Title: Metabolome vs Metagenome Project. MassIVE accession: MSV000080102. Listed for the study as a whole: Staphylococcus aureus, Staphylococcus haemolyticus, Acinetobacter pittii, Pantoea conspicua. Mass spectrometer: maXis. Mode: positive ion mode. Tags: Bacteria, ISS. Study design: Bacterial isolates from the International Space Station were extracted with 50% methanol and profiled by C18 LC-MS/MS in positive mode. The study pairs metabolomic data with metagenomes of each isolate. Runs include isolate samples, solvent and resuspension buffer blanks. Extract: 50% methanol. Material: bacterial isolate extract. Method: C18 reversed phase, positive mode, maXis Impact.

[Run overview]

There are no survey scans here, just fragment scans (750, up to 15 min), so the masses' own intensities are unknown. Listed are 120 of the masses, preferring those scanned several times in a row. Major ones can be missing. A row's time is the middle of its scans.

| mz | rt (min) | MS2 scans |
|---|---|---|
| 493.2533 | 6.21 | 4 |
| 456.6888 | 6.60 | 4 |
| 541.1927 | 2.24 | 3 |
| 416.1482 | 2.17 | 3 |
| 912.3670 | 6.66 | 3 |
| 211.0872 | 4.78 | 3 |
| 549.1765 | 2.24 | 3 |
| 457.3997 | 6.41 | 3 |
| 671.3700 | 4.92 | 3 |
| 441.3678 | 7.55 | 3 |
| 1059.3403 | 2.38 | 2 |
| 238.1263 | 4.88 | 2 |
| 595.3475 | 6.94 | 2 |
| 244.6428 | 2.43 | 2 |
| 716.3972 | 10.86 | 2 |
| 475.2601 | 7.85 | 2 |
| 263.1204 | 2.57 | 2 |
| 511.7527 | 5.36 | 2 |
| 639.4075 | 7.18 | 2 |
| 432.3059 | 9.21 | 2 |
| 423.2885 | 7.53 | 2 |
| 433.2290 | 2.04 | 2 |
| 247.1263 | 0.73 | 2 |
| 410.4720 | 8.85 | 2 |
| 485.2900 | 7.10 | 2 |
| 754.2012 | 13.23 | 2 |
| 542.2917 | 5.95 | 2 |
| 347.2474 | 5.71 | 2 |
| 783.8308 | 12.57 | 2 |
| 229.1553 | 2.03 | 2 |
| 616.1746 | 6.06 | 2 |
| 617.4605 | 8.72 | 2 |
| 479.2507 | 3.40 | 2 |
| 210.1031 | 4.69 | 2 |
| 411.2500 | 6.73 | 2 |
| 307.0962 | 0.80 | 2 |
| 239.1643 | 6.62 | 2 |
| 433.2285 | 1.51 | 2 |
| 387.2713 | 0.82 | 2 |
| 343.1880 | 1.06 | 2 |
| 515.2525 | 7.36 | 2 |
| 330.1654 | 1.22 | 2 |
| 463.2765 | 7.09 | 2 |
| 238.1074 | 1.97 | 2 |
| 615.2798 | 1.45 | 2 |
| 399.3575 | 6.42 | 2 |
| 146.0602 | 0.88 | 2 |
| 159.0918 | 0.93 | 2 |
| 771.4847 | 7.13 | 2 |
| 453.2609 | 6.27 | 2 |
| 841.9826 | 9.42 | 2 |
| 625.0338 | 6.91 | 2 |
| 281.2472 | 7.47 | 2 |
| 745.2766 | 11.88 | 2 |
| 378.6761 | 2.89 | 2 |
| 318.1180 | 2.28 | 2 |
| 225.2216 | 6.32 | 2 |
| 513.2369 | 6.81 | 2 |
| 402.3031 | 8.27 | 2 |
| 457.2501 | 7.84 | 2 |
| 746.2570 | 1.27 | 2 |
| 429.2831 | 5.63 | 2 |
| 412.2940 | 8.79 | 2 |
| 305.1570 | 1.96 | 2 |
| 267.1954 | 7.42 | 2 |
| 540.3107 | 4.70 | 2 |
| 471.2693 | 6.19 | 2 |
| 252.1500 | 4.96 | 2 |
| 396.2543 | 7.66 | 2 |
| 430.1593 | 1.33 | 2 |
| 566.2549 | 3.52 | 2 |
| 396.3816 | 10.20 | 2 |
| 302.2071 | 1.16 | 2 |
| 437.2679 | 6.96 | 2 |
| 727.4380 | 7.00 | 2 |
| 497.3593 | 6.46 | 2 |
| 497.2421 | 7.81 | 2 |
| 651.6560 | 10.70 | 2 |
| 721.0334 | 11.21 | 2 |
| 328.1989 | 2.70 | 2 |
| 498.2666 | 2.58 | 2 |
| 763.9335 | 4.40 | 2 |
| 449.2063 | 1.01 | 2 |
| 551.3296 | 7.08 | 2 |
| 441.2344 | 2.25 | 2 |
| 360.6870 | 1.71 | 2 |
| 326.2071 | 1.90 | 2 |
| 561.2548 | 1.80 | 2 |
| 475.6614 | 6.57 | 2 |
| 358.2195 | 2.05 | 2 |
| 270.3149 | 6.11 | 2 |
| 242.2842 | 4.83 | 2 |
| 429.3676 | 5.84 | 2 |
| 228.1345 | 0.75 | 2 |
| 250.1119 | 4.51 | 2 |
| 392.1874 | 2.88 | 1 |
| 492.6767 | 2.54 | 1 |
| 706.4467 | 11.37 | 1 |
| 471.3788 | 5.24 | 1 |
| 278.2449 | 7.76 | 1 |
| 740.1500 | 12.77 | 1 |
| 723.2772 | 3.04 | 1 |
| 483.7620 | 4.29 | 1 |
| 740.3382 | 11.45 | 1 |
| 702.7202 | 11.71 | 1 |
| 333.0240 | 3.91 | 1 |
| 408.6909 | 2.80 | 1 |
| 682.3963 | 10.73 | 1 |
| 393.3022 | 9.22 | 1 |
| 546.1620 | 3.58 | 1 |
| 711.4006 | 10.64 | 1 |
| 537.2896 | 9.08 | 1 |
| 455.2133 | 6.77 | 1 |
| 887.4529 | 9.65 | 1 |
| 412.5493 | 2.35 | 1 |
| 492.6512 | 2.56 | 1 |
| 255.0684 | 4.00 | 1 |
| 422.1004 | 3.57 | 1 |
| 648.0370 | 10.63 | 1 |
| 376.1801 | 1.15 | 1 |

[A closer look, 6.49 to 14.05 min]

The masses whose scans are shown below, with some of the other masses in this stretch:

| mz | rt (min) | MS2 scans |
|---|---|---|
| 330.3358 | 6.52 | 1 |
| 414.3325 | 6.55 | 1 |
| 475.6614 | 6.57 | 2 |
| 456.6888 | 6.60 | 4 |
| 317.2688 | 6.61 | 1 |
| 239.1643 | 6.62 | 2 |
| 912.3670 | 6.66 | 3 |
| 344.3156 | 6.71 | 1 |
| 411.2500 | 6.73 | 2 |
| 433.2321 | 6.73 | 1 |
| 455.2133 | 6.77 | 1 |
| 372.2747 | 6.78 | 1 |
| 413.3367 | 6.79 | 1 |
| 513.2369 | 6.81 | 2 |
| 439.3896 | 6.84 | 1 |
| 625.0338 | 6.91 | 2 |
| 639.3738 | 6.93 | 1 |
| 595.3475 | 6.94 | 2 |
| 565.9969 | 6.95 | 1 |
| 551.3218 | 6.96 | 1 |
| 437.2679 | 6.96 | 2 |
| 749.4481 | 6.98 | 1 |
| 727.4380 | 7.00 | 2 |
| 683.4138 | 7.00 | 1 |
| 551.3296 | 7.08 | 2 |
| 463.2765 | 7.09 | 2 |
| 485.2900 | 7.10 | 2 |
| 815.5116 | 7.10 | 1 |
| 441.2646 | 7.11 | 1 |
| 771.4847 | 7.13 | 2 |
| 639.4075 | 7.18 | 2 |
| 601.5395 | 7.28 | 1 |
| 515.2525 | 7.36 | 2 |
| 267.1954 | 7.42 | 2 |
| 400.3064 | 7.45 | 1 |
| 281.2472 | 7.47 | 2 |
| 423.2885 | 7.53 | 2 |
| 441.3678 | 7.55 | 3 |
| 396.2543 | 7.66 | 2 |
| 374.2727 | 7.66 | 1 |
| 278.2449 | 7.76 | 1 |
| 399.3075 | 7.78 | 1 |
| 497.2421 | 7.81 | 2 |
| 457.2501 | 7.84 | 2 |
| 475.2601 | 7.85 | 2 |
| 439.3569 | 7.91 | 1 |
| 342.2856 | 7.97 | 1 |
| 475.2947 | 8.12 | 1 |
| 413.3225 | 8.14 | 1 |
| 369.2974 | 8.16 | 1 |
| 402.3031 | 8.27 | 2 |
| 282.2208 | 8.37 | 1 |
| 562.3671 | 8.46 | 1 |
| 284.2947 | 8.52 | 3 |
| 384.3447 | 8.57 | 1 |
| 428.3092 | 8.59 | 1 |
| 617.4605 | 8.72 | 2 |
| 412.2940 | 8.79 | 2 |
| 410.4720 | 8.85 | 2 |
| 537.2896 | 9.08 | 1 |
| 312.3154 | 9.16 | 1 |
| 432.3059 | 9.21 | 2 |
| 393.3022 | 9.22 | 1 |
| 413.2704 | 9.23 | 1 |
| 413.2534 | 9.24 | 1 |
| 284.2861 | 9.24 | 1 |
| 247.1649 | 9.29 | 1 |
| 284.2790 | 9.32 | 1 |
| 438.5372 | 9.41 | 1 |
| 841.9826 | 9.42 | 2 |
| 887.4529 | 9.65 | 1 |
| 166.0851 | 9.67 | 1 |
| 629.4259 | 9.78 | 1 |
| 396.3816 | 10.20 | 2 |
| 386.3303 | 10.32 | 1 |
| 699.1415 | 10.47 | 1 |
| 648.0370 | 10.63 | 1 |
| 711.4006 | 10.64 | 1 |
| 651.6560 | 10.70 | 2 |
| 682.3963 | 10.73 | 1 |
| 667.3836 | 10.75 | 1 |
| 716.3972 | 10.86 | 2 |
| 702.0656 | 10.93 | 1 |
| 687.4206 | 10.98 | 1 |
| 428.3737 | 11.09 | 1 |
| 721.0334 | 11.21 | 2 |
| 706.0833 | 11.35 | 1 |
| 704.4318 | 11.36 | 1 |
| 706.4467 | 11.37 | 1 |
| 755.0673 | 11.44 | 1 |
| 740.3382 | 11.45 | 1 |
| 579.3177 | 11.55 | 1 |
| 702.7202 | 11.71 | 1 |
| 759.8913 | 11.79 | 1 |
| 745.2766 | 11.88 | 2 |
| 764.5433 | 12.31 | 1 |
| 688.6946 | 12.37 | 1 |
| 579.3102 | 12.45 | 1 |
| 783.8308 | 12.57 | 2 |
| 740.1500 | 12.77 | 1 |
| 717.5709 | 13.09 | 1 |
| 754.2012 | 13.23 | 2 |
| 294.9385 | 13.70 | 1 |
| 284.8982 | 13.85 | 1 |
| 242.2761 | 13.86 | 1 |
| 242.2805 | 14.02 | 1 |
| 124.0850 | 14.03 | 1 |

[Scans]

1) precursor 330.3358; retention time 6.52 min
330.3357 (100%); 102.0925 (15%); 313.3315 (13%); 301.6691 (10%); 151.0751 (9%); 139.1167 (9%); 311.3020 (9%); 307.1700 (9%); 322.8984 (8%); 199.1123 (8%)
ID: Ion formula probably C20H44NO2+. A better scan would help confirm this.

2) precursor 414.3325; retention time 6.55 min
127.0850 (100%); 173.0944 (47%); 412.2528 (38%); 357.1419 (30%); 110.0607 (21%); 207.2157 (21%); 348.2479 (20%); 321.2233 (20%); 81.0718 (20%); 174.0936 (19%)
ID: Ion formula probably C22H44N3O4+. A better scan would help confirm this. Some main peaks are unassigned, so the spectrum may be mixed.

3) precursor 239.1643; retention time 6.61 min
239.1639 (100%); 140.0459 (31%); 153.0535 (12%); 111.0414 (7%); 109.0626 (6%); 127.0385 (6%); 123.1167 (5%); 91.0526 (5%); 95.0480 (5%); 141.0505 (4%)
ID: Ion formula probably C14H23O3+.
Ranked candidates for C14H22O3 [M+H]+: Violapyrone C, CCC(C)CCCCc1cc(O)c(C)c(=O)o1: 10% | CC1(C)CC2C(=O)CC(O)C3OC3(C)CCC21: 5% | 6-butyl-4-hydroxy-3-pentylpyran-2-one, CCCCCc1c(O)cc(CCCC)oc1=O: 4% | other: 81%
Peaks: 239.1639 C14H23O3+ precursor | 153.0535 C8H9O3+ | 140.0459 C7H8O3+• | 127.0385 C6H7O3+ | 123.1167 C9H15+ | 95.0480 C6H7O+

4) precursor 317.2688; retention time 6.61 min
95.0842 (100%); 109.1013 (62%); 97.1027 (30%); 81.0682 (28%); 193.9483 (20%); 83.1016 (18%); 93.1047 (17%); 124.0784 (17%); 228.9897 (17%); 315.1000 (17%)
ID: Ion formula probably C18H37O4+. Some main peaks are unassigned, so the spectrum may be mixed.

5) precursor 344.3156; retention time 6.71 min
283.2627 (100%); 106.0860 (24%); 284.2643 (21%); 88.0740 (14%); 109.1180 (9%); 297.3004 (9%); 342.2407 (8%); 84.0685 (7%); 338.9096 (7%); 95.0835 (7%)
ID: C20H42NO3+; most likely C20H41NO3 as [M+H]+. No structure assigned.
Ranked candidates for C20H41NO3 [M+H]+: N,N-bis(2-hydroxyethyl)hexadecanamide, CCCCCCCCCCCCCCCC(=O)N(CCO)CCO: 44% | other: 56%
Peaks: 283.2627 C18H35O2+ | 106.0860 C4H12NO2+

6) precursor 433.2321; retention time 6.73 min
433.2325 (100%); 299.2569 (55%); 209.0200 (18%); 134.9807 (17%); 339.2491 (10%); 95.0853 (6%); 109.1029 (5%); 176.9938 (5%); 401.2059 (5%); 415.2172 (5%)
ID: A weak lead: LPA 16:0, C19H39O7P, [M+Na]+.
Peaks: 433.2325 C19H39NaO7P+ precursor | 401.2059 C18H35NaO6P+ | 339.2491 C18H36NaO4+ | 299.2569 C18H35O3+ | 134.9807 CH5NaO4P+ | 95.0853 C7H11+

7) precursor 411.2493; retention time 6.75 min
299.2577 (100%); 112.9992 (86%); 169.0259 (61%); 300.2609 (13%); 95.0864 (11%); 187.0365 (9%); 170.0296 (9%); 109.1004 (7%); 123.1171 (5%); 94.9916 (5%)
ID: Comes out with scan 6, and the two masses fit one molecule, C19H39O7P, as [M+Na]+ there and [M+H]+ here. The ion is then C19H40O7P+.
Peaks: 299.2577 C18H35O3+ | 187.0365 C4H12O6P+ | 169.0259 C4H10O5P+ | 123.1171 C9H15+ | 112.9992 CH6O4P+ | 109.1004 C8H13+ | 95.0864 C7H11+

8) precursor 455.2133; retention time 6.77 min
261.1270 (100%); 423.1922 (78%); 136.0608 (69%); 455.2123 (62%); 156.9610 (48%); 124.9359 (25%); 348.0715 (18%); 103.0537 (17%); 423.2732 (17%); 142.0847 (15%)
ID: Appears at about the same time as scan 6, and the two masses fit one molecule, C19H39O7P, as [M+Na]+ there and [M+2Na-H]+ here. From this scan alone: By mass alone: 103.0537 C8H7+.

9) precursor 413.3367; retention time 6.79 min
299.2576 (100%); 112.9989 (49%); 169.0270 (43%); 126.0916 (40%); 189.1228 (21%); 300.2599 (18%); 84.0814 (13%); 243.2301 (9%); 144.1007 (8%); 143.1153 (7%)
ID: C23H45N2O4+; most likely C23H44N2O4 as [M+H]+. No structure assigned. Class: Carboxylic acids and derivatives.
Ranked candidates for C23H44N2O4 [M+H]+: CCCCCCCCCCCCCCC(=O)NCCCCC(NC(C)=O)C(=O)O (in silico): 7% | CCCCCCCCCCCCCCC(=O)NC(CCCCNC(C)=O)C(=O)O (in silico): 6% | 5-oxo-2-(pentadecanoylamino)-5-(propylamino)pentanoic acid, CCCCCCCCCCCCCCC(=O)NC(CCC(=O)NCCC)C(=O)O: 3% | other: 84%
Peaks: 299.2576 C18H35O3+ | 243.2301 C15H31O2+ | 189.1228 C8H17N2O3+ | 126.0916 C7H12NO+ | 112.9989 C3HN2O3+ | 84.0814 C5H10N+

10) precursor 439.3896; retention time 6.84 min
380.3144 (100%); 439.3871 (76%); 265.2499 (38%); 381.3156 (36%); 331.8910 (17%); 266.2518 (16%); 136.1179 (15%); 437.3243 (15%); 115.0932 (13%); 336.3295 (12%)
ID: Precursor loses C3H9N to 380.3144.

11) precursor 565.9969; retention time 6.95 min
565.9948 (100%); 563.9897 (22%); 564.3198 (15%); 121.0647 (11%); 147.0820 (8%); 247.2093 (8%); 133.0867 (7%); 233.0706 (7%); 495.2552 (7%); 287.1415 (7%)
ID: By mass alone: 133.0867 C6H13O3+. Often a marker: 133.0867 (polyethylene glycol unit); isomers are possible.

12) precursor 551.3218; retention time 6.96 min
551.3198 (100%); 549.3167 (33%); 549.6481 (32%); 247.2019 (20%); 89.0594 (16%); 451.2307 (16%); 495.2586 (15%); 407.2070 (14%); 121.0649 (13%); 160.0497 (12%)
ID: Precursor loses C4H8 to 495.2586. By mass alone: 121.0649 C8H9O+, 89.0594 C4H9O2+. Often a marker: 89.0594 (polyethylene glycol unit); isomers are possible.

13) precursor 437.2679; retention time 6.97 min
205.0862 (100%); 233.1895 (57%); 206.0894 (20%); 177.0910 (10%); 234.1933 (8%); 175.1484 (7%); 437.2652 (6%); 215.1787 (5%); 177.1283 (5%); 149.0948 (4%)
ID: The ion is C28H37O4+.
Peaks: 437.2652 C28H37O4+ precursor | 233.1895 C16H25O+ | 215.1787 C16H23+ | 205.0862 C12H13O3+ | 177.0910 C11H13O2+ | 175.1484 C13H19+

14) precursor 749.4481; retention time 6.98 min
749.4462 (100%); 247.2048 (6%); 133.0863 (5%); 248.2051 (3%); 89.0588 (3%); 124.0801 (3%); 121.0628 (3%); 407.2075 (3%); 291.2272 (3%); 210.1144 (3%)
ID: By mass alone: 133.0863 C6H13O3+, 89.0588 C4H9O2+. Often a marker: 133.0863 (polyethylene glycol unit), 89.0588 (polyethylene glycol unit); isomers are possible.

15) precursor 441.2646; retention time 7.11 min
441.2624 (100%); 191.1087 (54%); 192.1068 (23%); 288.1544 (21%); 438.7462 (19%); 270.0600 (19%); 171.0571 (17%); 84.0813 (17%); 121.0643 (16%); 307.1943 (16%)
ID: By mass alone: 84.0813 C5H10N+. Often a marker: 84.0813 (lysine or pipecolate immonium); isomers are possible.

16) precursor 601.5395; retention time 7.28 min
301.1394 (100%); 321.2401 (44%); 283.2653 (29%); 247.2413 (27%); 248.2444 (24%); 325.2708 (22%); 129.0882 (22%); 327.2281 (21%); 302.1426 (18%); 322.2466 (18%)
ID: Ion formula probably C36H73O6+. A better scan would help confirm this. Some main peaks are unassigned, so the spectrum may be mixed.

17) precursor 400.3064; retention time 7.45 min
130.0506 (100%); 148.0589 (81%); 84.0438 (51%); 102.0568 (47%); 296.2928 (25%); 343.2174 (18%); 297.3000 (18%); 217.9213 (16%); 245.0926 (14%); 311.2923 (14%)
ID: C22H42NO5+; most likely C22H41NO5 as [M+H]+. No structure assigned. Some main peaks are unassigned, so the spectrum may be mixed.

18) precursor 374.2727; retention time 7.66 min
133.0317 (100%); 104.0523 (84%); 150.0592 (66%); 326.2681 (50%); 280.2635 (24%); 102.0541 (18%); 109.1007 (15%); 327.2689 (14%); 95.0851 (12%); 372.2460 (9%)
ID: The ion is C20H40NO3S+.
Peaks: 326.2681 C19H36NO3+ | 280.2635 C18H34NO+ | 133.0317 C5H9O2S+ | 109.1007 C8H13+ | 104.0523 C4H10NS+ | 102.0541 C4H8NO2+ | 95.0851 C7H11+

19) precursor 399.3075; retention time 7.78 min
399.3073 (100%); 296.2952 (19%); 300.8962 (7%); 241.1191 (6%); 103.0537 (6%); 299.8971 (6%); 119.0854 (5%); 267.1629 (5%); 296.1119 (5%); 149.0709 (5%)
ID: By mass alone: 119.0854 C9H11+, 103.0537 C8H7+.

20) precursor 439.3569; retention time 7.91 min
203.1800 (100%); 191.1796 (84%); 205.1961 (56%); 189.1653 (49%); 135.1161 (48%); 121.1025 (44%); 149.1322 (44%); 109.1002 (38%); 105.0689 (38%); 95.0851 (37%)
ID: The ion is C30H47O2+. Class: Prenol lipids.
Peaks: 205.1961 C15H25+ | 203.1800 C15H23+ | 191.1796 C14H23+ | 149.1322 C11H17+ | 135.1161 C10H15+ | 109.1002 C8H13+ | 105.0689 C8H9+ | 95.0851 C7H11+

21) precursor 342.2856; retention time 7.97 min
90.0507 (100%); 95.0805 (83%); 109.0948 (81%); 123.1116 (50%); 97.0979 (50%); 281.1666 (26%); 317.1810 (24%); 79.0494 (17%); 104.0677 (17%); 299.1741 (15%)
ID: Unknown.

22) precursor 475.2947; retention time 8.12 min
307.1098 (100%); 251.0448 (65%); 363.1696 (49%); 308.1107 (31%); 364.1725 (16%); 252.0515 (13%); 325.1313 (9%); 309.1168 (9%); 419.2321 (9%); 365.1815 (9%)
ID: Ion formula probably C28H44O4P+. A better scan would help confirm this.
Ranked candidates for C28H43O4P [M+H]+: CC(C)(C)CC(C)(C)c1ccc(OP(=O)(O)Oc2ccc(C(C)(C)CC(C)(C)C)cc2)cc1: 17% | bis(4-tert-butylphenyl) 2-ethylhexyl phosphate, CCCCC(CC)COP(=O)(Oc1ccc(C(C)(C)C)cc1)Oc1ccc(C(C)(C)C)cc1: 14% | bis(4-octylphenyl) hydrogen phosphate, CCCCCCCCc1ccc(OP(=O)(O)Oc2ccc(CCCCCCCC)cc2)cc1: 3% | other: 66%
Peaks: 419.2321 C24H36O4P+ | 363.1696 C20H28O4P+ | 307.1098 C16H20O4P+

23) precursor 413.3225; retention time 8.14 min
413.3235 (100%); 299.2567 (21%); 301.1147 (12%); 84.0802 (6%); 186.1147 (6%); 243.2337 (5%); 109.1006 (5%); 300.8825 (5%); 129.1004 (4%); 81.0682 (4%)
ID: By mass alone: 109.1006 C8H13+, 84.0802 C5H10N+. Often a marker: 84.0802 (lysine or pipecolate immonium); isomers are possible.

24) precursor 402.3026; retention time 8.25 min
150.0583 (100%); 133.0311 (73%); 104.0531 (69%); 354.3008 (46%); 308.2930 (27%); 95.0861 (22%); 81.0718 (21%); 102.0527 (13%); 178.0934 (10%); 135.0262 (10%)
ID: C22H44NO3S+; most likely C22H43NO3S as [M+H]+. No structure assigned.
Peaks: 354.3008 C21H40NO3+ | 308.2930 C20H38NO+ | 150.0583 C5H12NO2S+ | 135.0262 C8H7S+ | 133.0311 C5H9O2S+ | 104.0531 C4H10NS+ | 95.0861 C7H11+

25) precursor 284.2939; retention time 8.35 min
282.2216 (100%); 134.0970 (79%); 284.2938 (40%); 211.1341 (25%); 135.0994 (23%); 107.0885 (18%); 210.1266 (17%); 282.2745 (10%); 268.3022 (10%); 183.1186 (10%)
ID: Ion formula probably C18H38NO+. A better scan would help confirm this. Some main peaks are unassigned, so the spectrum may be mixed.

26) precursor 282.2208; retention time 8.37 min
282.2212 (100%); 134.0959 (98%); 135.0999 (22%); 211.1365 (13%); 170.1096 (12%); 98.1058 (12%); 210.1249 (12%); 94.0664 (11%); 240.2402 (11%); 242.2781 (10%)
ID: Ion formula probably C20H28N+.
Ranked candidates for C20H27N [M+H]+: DBDPA, CC(C)(C)c1ccc(Nc2ccc(C(C)(C)C)cc2)cc1: 22% | N-phenyl-4-(2,4,4-trimethylpentan-2-yl)aniline, CC(C)(C)CC(C)(C)c1ccc(Nc2ccccc2)cc1: 18% | 4-butyl-N-(4-tert-butylphenyl)aniline, CCCCc1ccc(Nc2ccc(C(C)(C)C)cc2)cc1: 3% | other: 57%
Peaks: 282.2212 C20H28N+ precursor | 211.1365 C15H17N+• | 170.1096 C13H14+• | 134.0959 C9H12N+

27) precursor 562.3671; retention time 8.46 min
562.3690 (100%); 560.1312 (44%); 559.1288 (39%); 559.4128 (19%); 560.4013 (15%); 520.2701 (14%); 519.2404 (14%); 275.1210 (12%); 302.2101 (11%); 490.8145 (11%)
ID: Unknown.

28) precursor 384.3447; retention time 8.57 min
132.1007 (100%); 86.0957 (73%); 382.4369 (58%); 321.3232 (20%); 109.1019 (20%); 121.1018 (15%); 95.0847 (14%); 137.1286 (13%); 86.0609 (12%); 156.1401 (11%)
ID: The ion is C23H46NO3+. A better scan would help confirm this.

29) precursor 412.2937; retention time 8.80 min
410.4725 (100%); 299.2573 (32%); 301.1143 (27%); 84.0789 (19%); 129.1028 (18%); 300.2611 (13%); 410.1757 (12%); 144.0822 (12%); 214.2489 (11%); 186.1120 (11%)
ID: By mass alone: 129.1028 C6H13N2O+.

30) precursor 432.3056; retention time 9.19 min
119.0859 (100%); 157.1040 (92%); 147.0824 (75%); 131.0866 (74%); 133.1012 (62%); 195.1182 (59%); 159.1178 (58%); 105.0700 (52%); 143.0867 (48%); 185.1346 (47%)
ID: By mass alone: 133.1012 C10H13+, 119.0859 C9H11+, 105.0700 C8H9+.

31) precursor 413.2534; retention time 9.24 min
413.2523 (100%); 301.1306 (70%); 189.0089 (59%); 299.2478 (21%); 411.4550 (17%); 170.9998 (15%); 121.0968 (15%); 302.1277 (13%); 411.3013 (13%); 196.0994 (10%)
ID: By mass alone: 121.0968 C4H13N2O2+.

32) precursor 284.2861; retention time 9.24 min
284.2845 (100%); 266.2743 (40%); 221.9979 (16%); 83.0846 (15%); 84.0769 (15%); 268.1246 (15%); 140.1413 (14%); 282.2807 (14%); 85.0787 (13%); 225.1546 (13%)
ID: Precursor loses H2O to 266.2743. By mass alone: 83.0846 C6H11+.

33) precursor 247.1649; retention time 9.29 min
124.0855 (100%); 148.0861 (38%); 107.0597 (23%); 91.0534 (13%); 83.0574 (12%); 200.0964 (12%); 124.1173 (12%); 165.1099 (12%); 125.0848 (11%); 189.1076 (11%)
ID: Ion formula probably C11H23N2O4+.

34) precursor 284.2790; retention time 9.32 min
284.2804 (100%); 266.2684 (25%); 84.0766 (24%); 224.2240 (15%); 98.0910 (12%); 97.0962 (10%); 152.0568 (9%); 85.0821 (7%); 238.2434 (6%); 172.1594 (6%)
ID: Precursor loses H2O to 266.2684.

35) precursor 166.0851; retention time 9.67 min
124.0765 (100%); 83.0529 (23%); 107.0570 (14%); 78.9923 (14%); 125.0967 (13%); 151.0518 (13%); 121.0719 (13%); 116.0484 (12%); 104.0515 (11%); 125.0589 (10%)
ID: By mass alone: 124.0765 C7H10NO+.

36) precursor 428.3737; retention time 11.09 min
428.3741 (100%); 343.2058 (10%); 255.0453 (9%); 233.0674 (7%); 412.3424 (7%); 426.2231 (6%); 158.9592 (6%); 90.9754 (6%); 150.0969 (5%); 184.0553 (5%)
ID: Ion formula probably C25H50NO4+.

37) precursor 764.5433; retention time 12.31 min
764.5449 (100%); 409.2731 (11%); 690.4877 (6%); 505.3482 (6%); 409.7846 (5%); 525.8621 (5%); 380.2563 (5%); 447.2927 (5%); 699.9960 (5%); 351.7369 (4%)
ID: Ion formula probably C40H79NO10P+.

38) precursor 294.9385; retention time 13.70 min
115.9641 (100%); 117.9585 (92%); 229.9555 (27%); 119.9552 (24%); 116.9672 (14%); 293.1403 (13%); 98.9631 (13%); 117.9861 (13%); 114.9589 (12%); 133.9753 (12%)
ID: Likely salt cluster ion.

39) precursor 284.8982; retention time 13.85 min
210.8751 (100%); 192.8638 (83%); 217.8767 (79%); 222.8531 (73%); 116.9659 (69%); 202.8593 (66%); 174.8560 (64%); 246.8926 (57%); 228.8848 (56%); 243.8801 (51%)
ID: Likely inorganic or metal-containing ion.

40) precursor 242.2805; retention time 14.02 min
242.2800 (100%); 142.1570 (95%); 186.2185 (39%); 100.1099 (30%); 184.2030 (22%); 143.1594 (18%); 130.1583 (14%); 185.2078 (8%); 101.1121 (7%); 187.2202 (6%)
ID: Precursor loses C4H8 to 186.2185.

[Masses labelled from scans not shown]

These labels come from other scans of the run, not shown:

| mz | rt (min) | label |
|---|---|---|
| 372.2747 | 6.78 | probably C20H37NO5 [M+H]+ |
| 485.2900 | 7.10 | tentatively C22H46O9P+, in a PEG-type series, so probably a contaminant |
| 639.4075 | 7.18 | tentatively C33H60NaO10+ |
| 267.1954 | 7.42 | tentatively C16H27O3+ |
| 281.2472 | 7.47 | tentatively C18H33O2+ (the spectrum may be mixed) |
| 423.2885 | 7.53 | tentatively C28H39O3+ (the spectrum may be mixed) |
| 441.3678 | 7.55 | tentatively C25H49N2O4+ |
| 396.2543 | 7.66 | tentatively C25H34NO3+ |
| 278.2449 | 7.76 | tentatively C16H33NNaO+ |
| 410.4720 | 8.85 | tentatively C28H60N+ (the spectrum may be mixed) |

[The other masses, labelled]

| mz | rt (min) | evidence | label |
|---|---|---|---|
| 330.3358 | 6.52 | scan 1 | tentatively C20H44NO2+ |
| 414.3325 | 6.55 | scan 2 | tentatively C22H44N3O4+ (the spectrum may be mixed) |
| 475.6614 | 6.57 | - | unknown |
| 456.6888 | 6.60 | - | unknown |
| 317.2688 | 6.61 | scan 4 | tentatively C18H37O4+ (the spectrum may be mixed) |
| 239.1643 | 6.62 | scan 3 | tentatively C14H23O3+ |
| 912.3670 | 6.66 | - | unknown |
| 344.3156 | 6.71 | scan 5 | probably C20H41NO3 [M+H]+ |
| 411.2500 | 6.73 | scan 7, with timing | probably [M+H]+ of the molecule that gives 433.2321 (tentatively LPA 16:0) |
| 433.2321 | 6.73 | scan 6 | tentatively LPA 16:0, C19H39O7P [M+Na]+ |
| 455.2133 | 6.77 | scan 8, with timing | probably [M+2Na-H]+ of the molecule that gives 433.2321 (tentatively LPA 16:0) |
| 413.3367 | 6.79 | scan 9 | probably C23H44N2O4 [M+H]+ |
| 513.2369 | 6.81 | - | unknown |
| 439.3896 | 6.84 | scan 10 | unknown |
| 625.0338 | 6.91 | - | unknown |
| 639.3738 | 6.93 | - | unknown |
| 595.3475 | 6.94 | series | likely an ethoxylated polymer, in a series with steps of C2H4O |
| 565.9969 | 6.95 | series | likely an ethoxylated polymer, in a series with steps of C2H4O |
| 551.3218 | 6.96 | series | likely an ethoxylated polymer, in a series with steps of C2H4O |
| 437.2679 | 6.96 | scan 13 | C28H37O4+ |
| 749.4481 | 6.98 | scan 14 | unknown |
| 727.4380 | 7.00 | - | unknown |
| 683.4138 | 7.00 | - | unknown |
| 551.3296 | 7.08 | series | likely an ethoxylated polymer, in a series with steps of C2H4O |
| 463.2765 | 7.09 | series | likely an ethoxylated polymer, in a series with steps of C2H4O |
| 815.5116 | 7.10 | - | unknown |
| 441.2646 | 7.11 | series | likely an ethoxylated polymer, in a series with steps of C2H4O |
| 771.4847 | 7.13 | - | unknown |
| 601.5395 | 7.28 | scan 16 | tentatively C36H73O6+ (the spectrum may be mixed) |
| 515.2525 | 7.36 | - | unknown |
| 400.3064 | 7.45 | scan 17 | probably C22H41NO5 [M+H]+ (the spectrum may be mixed) |
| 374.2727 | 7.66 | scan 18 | C20H40NO3S+ |
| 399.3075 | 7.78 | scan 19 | unknown |
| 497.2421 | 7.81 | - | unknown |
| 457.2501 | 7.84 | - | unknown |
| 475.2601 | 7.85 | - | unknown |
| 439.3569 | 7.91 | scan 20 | C30H47O2+ |
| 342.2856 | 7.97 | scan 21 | unknown |
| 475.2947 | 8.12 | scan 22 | tentatively C28H44O4P+ |
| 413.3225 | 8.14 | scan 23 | unknown |
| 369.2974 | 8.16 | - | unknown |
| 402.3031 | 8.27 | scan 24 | probably C22H43NO3S [M+H]+ |
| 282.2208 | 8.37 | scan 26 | tentatively C20H28N+ |
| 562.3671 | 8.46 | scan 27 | unknown |
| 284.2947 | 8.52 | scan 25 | tentatively C18H38NO+ (the spectrum may be mixed) |
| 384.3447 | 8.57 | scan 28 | probably C23H46NO3+ |
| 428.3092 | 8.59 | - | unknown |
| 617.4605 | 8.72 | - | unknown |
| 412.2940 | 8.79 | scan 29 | unknown |
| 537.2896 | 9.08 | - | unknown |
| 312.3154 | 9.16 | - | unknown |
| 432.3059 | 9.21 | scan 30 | unknown |
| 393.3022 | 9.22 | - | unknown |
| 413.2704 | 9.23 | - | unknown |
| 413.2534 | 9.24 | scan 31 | unknown |
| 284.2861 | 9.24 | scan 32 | unknown |
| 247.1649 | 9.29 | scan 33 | tentatively C11H23N2O4+ |
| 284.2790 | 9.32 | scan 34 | unknown |
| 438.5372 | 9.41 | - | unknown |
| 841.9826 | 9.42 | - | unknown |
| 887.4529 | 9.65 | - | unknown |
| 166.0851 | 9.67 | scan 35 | unknown |
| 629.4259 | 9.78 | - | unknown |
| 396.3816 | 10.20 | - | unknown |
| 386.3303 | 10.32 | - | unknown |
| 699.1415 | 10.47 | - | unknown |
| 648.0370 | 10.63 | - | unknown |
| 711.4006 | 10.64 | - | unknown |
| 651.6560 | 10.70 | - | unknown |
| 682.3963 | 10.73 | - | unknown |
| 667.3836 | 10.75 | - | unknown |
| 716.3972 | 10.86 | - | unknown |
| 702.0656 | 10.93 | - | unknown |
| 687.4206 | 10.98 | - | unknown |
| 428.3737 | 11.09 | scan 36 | tentatively C25H50NO4+ |
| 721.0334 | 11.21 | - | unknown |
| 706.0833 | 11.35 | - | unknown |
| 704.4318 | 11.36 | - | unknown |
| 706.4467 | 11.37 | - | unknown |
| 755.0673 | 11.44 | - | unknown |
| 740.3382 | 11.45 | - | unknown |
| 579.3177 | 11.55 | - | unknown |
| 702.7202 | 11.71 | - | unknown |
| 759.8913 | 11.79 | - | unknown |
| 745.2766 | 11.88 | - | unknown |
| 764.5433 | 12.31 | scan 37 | tentatively C40H79NO10P+ |
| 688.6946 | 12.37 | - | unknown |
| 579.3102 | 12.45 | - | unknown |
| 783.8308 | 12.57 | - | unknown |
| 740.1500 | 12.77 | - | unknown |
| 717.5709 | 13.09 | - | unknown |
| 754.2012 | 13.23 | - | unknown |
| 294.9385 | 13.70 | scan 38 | probably a salt cluster ion |
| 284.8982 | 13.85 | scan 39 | probably an inorganic or metal-containing ion |
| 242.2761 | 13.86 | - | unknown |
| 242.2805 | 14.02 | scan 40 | unknown |
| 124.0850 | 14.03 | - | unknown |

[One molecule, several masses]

- At 6.73 min, 3 masses probably come from one molecule, tentatively LPA 16:0 (C19H39O7P): 433.2321 [M+Na]+, 411.2500 [M+H]+ and 455.2133 [M+2Na-H]+.